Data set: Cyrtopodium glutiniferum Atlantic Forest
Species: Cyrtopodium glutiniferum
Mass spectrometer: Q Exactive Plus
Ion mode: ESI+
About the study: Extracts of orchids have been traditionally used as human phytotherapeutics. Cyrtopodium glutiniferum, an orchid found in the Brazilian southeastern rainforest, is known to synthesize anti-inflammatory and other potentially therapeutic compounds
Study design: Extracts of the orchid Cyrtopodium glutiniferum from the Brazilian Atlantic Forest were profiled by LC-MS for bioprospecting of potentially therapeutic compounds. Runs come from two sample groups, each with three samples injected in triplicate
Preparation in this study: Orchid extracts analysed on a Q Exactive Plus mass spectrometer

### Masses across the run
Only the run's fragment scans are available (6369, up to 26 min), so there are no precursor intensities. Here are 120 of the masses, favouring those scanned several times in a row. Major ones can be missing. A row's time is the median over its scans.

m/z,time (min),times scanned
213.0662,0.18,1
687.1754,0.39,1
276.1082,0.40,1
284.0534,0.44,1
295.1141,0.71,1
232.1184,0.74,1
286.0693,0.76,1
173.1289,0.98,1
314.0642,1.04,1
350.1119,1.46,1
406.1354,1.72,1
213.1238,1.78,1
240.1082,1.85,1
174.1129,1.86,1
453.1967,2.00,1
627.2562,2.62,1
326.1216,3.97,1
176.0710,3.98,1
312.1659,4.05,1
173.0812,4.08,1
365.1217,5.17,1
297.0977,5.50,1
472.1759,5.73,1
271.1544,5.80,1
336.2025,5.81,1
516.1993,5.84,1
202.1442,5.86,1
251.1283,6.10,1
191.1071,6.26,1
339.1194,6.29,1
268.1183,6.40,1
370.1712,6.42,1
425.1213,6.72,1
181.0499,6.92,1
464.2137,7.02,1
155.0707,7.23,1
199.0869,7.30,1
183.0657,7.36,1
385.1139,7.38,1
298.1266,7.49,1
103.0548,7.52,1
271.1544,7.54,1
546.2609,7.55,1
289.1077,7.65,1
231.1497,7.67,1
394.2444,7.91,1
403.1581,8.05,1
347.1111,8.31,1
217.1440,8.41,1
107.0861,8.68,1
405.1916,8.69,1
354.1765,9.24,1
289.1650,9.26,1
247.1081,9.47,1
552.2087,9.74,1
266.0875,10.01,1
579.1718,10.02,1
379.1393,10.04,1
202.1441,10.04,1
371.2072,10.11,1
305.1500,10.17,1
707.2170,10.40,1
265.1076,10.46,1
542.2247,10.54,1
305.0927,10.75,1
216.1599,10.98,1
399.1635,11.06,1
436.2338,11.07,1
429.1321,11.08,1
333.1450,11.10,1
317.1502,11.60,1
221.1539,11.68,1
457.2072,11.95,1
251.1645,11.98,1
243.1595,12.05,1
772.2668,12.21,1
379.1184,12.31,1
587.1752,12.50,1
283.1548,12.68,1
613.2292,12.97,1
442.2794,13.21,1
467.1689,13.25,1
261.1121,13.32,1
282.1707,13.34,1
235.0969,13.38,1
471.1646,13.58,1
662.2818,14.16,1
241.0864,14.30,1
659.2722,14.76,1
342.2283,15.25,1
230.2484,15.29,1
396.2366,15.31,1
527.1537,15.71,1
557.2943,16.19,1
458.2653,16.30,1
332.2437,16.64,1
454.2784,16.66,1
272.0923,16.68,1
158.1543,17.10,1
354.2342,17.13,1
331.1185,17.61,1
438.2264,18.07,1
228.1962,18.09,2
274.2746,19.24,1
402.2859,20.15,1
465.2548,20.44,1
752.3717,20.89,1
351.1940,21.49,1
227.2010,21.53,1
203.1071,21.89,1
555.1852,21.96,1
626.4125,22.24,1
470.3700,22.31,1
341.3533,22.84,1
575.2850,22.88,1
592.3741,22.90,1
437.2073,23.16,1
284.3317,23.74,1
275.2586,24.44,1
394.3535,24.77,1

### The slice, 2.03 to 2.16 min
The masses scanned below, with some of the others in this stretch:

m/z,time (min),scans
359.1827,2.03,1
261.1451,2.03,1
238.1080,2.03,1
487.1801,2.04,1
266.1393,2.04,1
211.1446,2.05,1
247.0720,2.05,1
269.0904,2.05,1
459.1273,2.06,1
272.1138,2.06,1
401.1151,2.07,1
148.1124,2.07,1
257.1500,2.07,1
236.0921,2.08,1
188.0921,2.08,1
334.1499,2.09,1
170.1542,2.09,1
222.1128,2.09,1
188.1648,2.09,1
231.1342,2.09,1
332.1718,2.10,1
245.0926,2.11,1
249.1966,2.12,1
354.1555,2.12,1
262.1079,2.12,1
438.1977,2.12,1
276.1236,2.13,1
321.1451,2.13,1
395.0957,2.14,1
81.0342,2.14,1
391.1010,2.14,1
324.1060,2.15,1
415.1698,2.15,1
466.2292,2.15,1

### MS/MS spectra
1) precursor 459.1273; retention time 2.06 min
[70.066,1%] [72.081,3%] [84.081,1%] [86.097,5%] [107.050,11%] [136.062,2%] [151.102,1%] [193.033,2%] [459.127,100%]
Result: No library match. Formula: undetermined. Low-mass fragments fit 107.050 C7H7O+, 86.097 C5H12N+, 84.081 C5H10N+, 72.081 C4H10N+. Possible markers: 86.097 (leucine or isoleucine immonium).

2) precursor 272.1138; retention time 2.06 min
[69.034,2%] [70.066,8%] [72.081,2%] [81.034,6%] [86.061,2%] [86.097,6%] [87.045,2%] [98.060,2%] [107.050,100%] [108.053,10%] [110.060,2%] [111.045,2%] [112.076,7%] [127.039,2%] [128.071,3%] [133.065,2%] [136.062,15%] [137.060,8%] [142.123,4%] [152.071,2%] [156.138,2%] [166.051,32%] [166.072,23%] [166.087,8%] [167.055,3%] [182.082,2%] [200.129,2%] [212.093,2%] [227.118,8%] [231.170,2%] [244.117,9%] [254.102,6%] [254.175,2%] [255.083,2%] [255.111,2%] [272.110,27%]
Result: Tentative composition C12H18NO6+. This scan alone may not settle the call. (p = 0.79).
Peak formulas, by exact mass:
- 166.087 = C9H12NO2+ loss of C3H6O4
- 166.072 = C5H12NO5+ loss of C7H6O
- 166.051 = C8H8NO3+ loss of C4H10O3
- 137.060 = C8H9O2+ loss of C4H9NO4
- 136.062 = C4H10NO4+ loss of C8H8O2
- 112.076 = C6H10NO+ loss of C6H8O5
- 107.050 = C7H7O+ loss of C5H11NO5
- 86.097 = C5H12N+ loss of C7H6O6
- 81.034 = C5H5O+ loss of C7H13NO5
- 70.066 = C4H8N+

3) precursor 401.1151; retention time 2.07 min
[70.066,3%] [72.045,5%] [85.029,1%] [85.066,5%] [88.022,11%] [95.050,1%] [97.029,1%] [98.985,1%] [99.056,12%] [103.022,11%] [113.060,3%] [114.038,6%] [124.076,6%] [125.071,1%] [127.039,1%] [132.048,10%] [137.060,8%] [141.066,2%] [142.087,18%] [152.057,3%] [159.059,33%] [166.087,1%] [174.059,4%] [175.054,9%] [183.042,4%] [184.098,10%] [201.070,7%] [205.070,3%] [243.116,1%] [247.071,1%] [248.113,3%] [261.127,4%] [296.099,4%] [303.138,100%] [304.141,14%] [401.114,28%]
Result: Tentatively S-acetylphosphopantotheine, CC(=O)SCCNC(=O)CCNC(=O)C(O)C(C)(C)COP(=O)(O)O or a related isomer (C13H25N2O8PS, [M+H]+). (p = 0.52). Class: Carboxylic acids and derivatives.
Ranked candidates for C13H25N2O8PS [M+H]+:
- 40% S-acetylphosphopantotheine, CC(=O)SCCNC(=O)CCNC(=O)C(O)C(C)(C)COP(=O)(O)O
- 60% none of these
Peak formulas, by exact mass:
- 401.114 = C13H26N2O8PS+ (precursor)
- 303.138 = C13H23N2O4S+ loss of H3PO4
- 261.127 = C12H22O4P+ loss of CH4N2O4S
- 201.070 = C8H13N2O2S+
- 184.098 = C9H14NO3+
- 159.059 = C6H11N2OS+
- 142.087 = C7H12NO2+
- 137.060 = C8H9O2+
- 132.048 = C5H10NOS+
- 124.076 = C7H10NO+
- 114.038 = C5H8NS+
- 103.022 = C4H7OS+
- 99.056 = C4H7N2O+
- 88.022 = C3H6NS+
- 85.066 = C5H9O+
- 72.045 = C3H6NO+

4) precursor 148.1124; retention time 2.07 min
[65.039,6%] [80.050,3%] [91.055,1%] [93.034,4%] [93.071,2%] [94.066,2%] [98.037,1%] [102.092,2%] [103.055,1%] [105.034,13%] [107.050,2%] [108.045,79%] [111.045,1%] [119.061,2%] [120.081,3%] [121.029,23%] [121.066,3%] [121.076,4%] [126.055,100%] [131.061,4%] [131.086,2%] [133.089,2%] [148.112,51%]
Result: Tentative composition C10H14N+. Some main peaks are unassigned, so the spectrum may be mixed.

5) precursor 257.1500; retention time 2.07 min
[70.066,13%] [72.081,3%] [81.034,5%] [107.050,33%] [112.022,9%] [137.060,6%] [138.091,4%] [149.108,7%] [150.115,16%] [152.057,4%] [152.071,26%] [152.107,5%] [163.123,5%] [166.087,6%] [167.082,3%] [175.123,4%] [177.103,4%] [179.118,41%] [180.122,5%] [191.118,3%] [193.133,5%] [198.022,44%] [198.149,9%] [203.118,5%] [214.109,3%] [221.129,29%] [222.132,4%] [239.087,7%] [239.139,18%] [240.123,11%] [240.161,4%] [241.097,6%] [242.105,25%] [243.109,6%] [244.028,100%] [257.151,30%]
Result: Tentative composition C12H21N2O4+.

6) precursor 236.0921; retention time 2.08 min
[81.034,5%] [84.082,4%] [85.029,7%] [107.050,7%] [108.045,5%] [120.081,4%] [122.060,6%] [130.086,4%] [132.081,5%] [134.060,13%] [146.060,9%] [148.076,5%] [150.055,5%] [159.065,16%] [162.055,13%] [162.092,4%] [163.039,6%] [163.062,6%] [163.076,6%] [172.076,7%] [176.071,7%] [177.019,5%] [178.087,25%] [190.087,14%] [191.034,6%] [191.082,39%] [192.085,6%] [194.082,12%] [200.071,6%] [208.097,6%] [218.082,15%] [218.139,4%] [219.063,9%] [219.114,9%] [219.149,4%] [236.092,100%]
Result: The ion is C12H14NO4+. (p = 0.99).
Peak formulas, by exact mass:
- 236.092 = C12H14NO4+ (precursor)
- 218.082 = C12H12NO3+ loss of H2O
- 208.097 = C11H14NO3+ loss of CO
- 200.071 = C12H10NO2+ loss of 2 H2O
- 194.082 = C10H12NO3+ loss of C2H2O
- 191.034 = C10H7O4+ loss of C2H7N
- 190.087 = C11H12NO2+ loss of CH2O2
- 178.087 = C10H12NO2+ loss of C2H2O2
- 177.019 = C9H5O4+ loss of C3H9N
- 176.071 = C10H10NO2+ loss of C2H4O2
- 172.076 = C11H10NO+ loss of CH2O2 + H2O
- 163.076 = C10H11O2+ loss of C2H3NO2
- 163.039 = C9H7O3+ loss of C3H7NO
- 162.092 = C10H12NO+ loss of C2H2O3
- 162.055 = C9H8NO2+ loss of C3H6O2
- 159.065 = C7H11O4+ loss of C5H3N
- 150.055 = C8H8NO2+ loss of C4H6O2
- 148.076 = C9H10NO+ loss of C3H4O3
- 146.060 = C9H8NO+ loss of C3H6O3
- 134.060 = C8H8NO+ loss of C4H6O3
- 132.081 = C9H10N+ loss of C3H4O4
- 122.060 = C7H8NO+ loss of C5H6O3
- 120.081 = C8H10N+ loss of C4H4O4
- 108.045 = C6H6NO+ loss of C6H8O3
- 107.050 = C7H7O+ loss of C5H7NO3
- 85.029 = C4H5O2+ loss of C8H9NO2
- 84.082 = C5H10N+ loss of C7H4O4
- 81.034 = C5H5O+ loss of C7H9NO3

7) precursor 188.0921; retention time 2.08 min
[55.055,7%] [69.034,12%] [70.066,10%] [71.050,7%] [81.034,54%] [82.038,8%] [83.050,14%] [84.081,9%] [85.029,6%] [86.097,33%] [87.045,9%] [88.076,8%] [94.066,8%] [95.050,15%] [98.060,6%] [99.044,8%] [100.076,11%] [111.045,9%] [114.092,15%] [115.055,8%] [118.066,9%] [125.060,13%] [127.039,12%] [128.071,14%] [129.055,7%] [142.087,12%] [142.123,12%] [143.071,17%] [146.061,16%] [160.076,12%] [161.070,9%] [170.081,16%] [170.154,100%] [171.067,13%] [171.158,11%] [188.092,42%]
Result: The ion is C8H14NO4+. (p = 0.98).
Peak formulas, by exact mass:
- 188.092 = C8H14NO4+ (precursor)
- 171.067 = C8H11O4+ loss of NH3
- 170.081 = C8H12NO3+ loss of H2O
- 143.071 = C7H11O3+ loss of CH3NO
- 142.087 = C7H12NO2+ loss of CH2O2
- 129.055 = C6H9O3+ loss of C2H5NO
- 128.071 = C6H10NO2+ loss of C2H4O2
- 127.039 = C6H7O3+ loss of C2H7NO
- 125.060 = C7H9O2+ loss of CH5NO2
- 114.092 = C6H12NO+ loss of C2H2O3
- 111.045 = C6H7O2+ loss of C2H7NO2
- 100.076 = C5H10NO+ loss of C3H4O3
- 99.044 = C5H7O2+ loss of C3H7NO2
- 98.060 = C5H8NO+ loss of C3H6O3
- 95.050 = C6H7O+ loss of C2H7NO3
- 94.066 = C6H8N+ loss of C2H6O4
- 88.076 = C4H10NO+ loss of C4H4O3
- 87.045 = C4H7O2+ loss of C4H7NO2
- 86.097 = C5H12N+ loss of C3H2O4
- 85.029 = C4H5O2+ loss of C4H9NO2
- 84.081 = C5H10N+ loss of C3H4O4
- 83.050 = C5H7O+ loss of C3H7NO3
- 81.034 = C5H5O+ loss of C3H9NO3
- 71.050 = C4H7O+ loss of C4H7NO3
- 70.066 = C4H8N+ loss of C4H6O4
- 69.034 = C4H5O+ loss of C4H9NO3
- 55.055 = C4H7+ loss of C4H7NO4

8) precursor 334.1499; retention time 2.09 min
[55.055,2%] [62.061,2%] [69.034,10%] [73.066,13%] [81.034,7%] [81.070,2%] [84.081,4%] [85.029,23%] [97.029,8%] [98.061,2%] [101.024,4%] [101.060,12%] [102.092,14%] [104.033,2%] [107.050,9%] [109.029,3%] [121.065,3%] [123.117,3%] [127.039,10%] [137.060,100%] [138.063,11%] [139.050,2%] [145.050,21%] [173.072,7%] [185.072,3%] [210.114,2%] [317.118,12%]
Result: Tentative composition C14H24NO8+. (p = 0.87).
Peak formulas, by exact mass:
- 145.050 = C6H9O4+ loss of C8H15NO4
- 137.060 = C8H9O2+ loss of C6H15NO6
- 127.039 = C6H7O3+
- 107.050 = C7H7O+
- 102.092 = C5H12NO+
- 101.060 = C5H9O2+
- 101.024 = C4H5O3+
- 97.029 = C5H5O2+
- 85.029 = C4H5O2+
- 84.081 = C5H10N+
- 81.034 = C5H5O+
- 73.066 = C4H9O+
- 69.034 = C4H5O+

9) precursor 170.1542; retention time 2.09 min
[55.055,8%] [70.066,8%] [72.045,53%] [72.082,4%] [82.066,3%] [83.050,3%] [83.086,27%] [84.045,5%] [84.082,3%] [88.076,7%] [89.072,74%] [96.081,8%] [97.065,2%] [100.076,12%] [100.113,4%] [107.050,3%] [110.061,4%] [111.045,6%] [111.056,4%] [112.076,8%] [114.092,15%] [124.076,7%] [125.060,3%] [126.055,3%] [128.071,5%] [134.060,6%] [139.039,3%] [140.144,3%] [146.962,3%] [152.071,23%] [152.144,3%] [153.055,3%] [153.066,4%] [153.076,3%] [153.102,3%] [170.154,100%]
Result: C10H20NO+; most likely C10H19NO as [M+H]+. No structure assigned. (p = 0.85).
Peak formulas, by exact mass:
- 170.154 = C10H20NO+ (precursor)
- 114.092 = C6H12NO+ loss of C4H8
- 112.076 = C6H10NO+ loss of C4H10
- 100.113 = C6H14N+ loss of C4H6O
- 100.076 = C5H10NO+ loss of C5H10
- 96.081 = C6H10N+ loss of C4H10O
- 88.076 = C4H10NO+ loss of C6H10
- 84.082 = C5H10N+ loss of C5H10O
- 84.045 = C4H6NO+ loss of C6H14
- 83.086 = C6H11+ loss of C4H9NO
- 82.066 = C5H8N+ loss of C5H12O
- 72.082 = C4H10N+ loss of C6H10O
- 72.045 = C3H6NO+ loss of C7H14
- 70.066 = C4H8N+ loss of C6H12O
- 55.055 = C4H7+ loss of C6H13NO

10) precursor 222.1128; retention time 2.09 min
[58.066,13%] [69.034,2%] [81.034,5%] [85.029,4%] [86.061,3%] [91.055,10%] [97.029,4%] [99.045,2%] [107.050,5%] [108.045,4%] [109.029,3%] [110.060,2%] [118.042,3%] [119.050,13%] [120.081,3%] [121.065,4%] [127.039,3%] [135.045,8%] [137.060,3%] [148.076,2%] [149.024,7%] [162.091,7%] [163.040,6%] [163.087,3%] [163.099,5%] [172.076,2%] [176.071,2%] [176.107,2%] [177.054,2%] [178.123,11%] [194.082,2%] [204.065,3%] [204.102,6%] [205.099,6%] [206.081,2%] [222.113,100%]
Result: Tentative composition C12H16NO3+. (p = 0.82).
Peak formulas, by exact mass:
- 222.113 = C12H16NO3+ (precursor)
- 204.102 = C12H14NO2+ loss of H2O
- 194.082 = C10H12NO3+ loss of C2H4
- 178.123 = C11H16NO+ loss of CO2
- 176.107 = C11H14NO+ loss of CH2O2
- 176.071 = C10H10NO2+ loss of C2H6O
- 172.076 = C11H10NO+
- 163.099 = C10H13NO+•
- 163.040 = C9H7O3+ loss of C3H9N
- 162.091 = C10H12NO+ loss of C2H4O2
- 149.024 = C8H5O3+ loss of C4H11N
- 148.076 = C9H10NO+ loss of C3H6O2
- 137.060 = C8H9O2+ loss of C4H7NO
- 135.045 = C8H7O2+ loss of C4H9NO
- 127.039 = C6H7O3+ loss of C6H9N
- 121.065 = C8H9O+ loss of C4H7NO2
- 120.081 = C8H10N+ loss of C4H6O3
- 119.050 = C8H7O+ loss of C4H9NO2
- 118.042 = C8H6O+•
- 110.060 = C6H8NO+ loss of C6H8O2
- 109.029 = C6H5O2+ loss of C6H11NO
- 108.045 = C6H6NO+ loss of C6H10O2
- 107.050 = C7H7O+ loss of C5H9NO2
- 99.045 = C5H7O2+ loss of C7H9NO
- 97.029 = C5H5O2+ loss of C7H11NO
- 91.055 = C7H7+ loss of C5H9NO3
- 86.061 = C4H8NO+ loss of C8H8O2
- 85.029 = C4H5O2+ loss of C8H11NO
- 81.034 = C5H5O+ loss of C7H11NO2
- 69.034 = C4H5O+ loss of C8H11NO2
- 58.066 = C3H8N+ loss of C9H8O3

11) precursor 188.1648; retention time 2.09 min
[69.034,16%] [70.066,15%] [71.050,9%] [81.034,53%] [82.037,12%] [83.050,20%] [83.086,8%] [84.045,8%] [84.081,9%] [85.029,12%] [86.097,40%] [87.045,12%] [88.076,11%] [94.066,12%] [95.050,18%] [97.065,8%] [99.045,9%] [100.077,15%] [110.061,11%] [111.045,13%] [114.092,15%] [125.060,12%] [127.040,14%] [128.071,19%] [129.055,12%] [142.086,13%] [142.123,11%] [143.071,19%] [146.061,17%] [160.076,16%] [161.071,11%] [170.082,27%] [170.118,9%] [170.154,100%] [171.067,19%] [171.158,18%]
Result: C10H22NO2+; most likely C10H21NO2 as [M+H]+. No structure assigned. (p = 0.80).
Peak formulas, by exact mass:
- 170.154 = C10H20NO+ loss of H2O
- 142.123 = C8H16NO+ loss of C2H6O
- 114.092 = C6H12NO+ loss of C4H10O
- 100.077 = C5H10NO+ loss of C5H12O
- 99.045 = C5H7O2+
- 97.065 = C6H9O+
- 95.050 = C6H7O+
- 94.066 = C6H8N+
- 88.076 = C4H10NO+ loss of C6H12O
- 87.045 = C4H7O2+ loss of C6H15N
- 86.097 = C5H12N+ loss of C5H10O2
- 85.029 = C4H5O2+
- 84.081 = C5H10N+ loss of C5H12O2
- 84.045 = C4H6NO+
- 83.086 = C6H11+ loss of C4H11NO2
- 83.050 = C5H7O+
- 81.034 = C5H5O+
- 71.050 = C4H7O+ loss of C6H15NO
- 70.066 = C4H8N+ loss of C6H14O2
- 69.034 = C4H5O+

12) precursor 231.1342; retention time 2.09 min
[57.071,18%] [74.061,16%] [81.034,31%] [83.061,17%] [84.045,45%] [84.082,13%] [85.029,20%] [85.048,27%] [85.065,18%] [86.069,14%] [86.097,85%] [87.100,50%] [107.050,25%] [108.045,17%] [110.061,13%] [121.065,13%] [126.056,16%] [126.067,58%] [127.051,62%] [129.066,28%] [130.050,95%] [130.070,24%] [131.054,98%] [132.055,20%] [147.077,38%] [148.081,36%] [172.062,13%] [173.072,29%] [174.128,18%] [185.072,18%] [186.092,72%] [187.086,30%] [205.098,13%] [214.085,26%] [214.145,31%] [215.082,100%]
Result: Tentative composition C10H19N2O4+.

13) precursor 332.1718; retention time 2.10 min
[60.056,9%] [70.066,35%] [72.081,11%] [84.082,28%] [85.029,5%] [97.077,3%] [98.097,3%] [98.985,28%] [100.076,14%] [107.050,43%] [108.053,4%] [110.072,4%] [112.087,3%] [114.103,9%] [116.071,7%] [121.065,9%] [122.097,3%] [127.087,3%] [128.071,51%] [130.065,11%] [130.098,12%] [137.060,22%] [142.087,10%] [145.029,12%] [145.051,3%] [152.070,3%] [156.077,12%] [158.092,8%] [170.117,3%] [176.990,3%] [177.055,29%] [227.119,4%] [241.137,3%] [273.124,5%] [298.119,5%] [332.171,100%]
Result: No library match. Tentative formulas, best first: C15H26NO7+, score 0.19. Low-mass fragments fit 156.077 C6H10N3O2+, 145.051 C6H9O4+, 142.087 C7H12NO2+, 128.071 C6H10NO2+, 127.087 C6H11N2O+, 122.097 C8H12N+, 121.065 C8H9O+, 116.071 C5H10NO2+, 114.103 C5H12N3+, 110.072 C5H8N3+, 107.050 C7H7O+, 100.076 C5H10NO+, 98.097 C6H12N+, 97.077 C5H9N2+, 85.029 C4H5O2+, 84.082 C5H10N+, 72.081 C4H10N+, 70.066 C4H8N+. Possible markers: 84.082 (lysine or pipecolate immonium), 70.066 (proline immonium).

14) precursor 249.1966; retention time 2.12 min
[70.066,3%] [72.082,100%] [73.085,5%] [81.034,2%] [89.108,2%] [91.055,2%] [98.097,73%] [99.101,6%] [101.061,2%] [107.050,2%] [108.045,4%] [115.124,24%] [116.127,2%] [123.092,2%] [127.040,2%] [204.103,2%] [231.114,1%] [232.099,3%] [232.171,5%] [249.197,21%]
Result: C15H25N2O+; most likely C15H24N2O as [M+H]+. No structure assigned. (p = 0.73).
Peak formulas, by exact mass:
- 249.197 = C15H25N2O+ (precursor)
- 232.171 = C15H22NO+ loss of NH3
- 115.124 = C6H15N2+ loss of C9H10O
- 98.097 = C6H12N+ loss of C9H13NO
- 72.082 = C4H10N+ loss of C11H15NO

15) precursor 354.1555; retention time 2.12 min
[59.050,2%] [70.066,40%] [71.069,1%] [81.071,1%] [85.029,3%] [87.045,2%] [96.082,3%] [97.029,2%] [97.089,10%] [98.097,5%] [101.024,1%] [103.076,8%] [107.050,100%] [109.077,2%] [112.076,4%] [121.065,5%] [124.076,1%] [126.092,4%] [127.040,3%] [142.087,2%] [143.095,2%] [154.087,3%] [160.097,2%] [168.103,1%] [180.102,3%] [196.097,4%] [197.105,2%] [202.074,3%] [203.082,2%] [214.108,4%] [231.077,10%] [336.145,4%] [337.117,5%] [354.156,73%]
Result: Tentative composition C17H24NO7+. (p = 0.65).
Peak formulas, by exact mass:
- 354.156 = C17H24NO7+ (precursor)
- 196.097 = C10H14NO3+ loss of C7H10O4
- 121.065 = C8H9O+
- 112.076 = C6H10NO+
- 107.050 = C7H7O+
- 103.076 = C5H11O2+
- 98.097 = C6H12N+
- 70.066 = C4H8N+

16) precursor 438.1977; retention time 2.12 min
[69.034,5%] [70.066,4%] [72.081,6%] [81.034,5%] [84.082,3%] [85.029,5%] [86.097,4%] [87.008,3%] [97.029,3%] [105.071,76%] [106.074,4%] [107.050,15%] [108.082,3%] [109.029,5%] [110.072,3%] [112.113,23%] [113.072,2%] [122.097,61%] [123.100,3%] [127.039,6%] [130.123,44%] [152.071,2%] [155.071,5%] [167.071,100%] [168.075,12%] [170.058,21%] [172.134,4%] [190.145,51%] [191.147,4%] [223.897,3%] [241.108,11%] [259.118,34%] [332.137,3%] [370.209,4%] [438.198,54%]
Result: The ion is C18H32NO11+. This scan alone may not settle the call. (p = 0.92).
Peak formulas, by exact mass:
- 438.198 = C18H32NO11+ (precursor)
- 241.108 = C12H17O5+ loss of C6H15NO6
- 190.145 = C9H20NO3+
- 170.058 = C8H10O4+•
- 167.071 = C9H11O3+
- 155.071 = C8H11O3+
- 127.039 = C6H7O3+
- 109.029 = C6H5O2+
- 107.050 = C7H7O+
- 105.071 = C8H9+
- 85.029 = C4H5O2+
- 81.034 = C5H5O+
- 69.034 = C4H5O+

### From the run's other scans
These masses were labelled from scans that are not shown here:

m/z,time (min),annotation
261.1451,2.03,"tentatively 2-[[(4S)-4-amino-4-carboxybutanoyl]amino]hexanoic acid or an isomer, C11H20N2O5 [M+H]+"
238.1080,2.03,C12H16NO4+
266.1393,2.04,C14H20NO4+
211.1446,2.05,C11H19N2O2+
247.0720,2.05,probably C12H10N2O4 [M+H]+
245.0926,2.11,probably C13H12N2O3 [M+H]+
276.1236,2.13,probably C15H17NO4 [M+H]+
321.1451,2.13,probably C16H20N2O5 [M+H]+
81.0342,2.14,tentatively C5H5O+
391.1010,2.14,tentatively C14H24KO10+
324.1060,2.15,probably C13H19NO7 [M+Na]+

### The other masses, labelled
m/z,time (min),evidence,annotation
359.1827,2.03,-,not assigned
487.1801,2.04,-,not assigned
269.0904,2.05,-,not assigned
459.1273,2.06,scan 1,not assigned
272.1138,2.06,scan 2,tentatively C12H18NO6+
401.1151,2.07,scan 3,"tentatively S-acetylphosphopantotheine or an isomer, C13H25N2O8PS [M+H]+"
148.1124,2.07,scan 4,tentatively C10H14N+ (the spectrum may be mixed)
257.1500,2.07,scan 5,tentatively C12H21N2O4+
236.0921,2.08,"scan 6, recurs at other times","C12H14NO4+ (perhaps background, or a peak's tail)"
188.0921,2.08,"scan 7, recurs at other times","C8H14NO4+ (perhaps background, or a peak's tail)"
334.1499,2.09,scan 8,tentatively C14H24NO8+
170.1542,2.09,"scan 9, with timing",probably [M+H-H2O]+ of the molecule that gives 188.1648 (C10H21NO2)
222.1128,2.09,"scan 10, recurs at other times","tentatively C12H16NO3+ (perhaps background, or a peak's tail)"
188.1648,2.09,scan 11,probably C10H21NO2 [M+H]+
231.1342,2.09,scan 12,tentatively C10H19N2O4+
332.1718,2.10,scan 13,not assigned
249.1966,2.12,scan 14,probably C15H24N2O [M+H]+
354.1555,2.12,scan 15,tentatively C17H24NO7+
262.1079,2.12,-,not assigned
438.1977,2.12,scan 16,probably C18H32NO11+
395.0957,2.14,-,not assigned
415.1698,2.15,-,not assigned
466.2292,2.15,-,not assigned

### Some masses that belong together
- At 2.09 min, 2 masses probably come from one molecule, C10H21NO2: 188.1648 [M+H]+ and 170.1542 [M+H-H2O]+.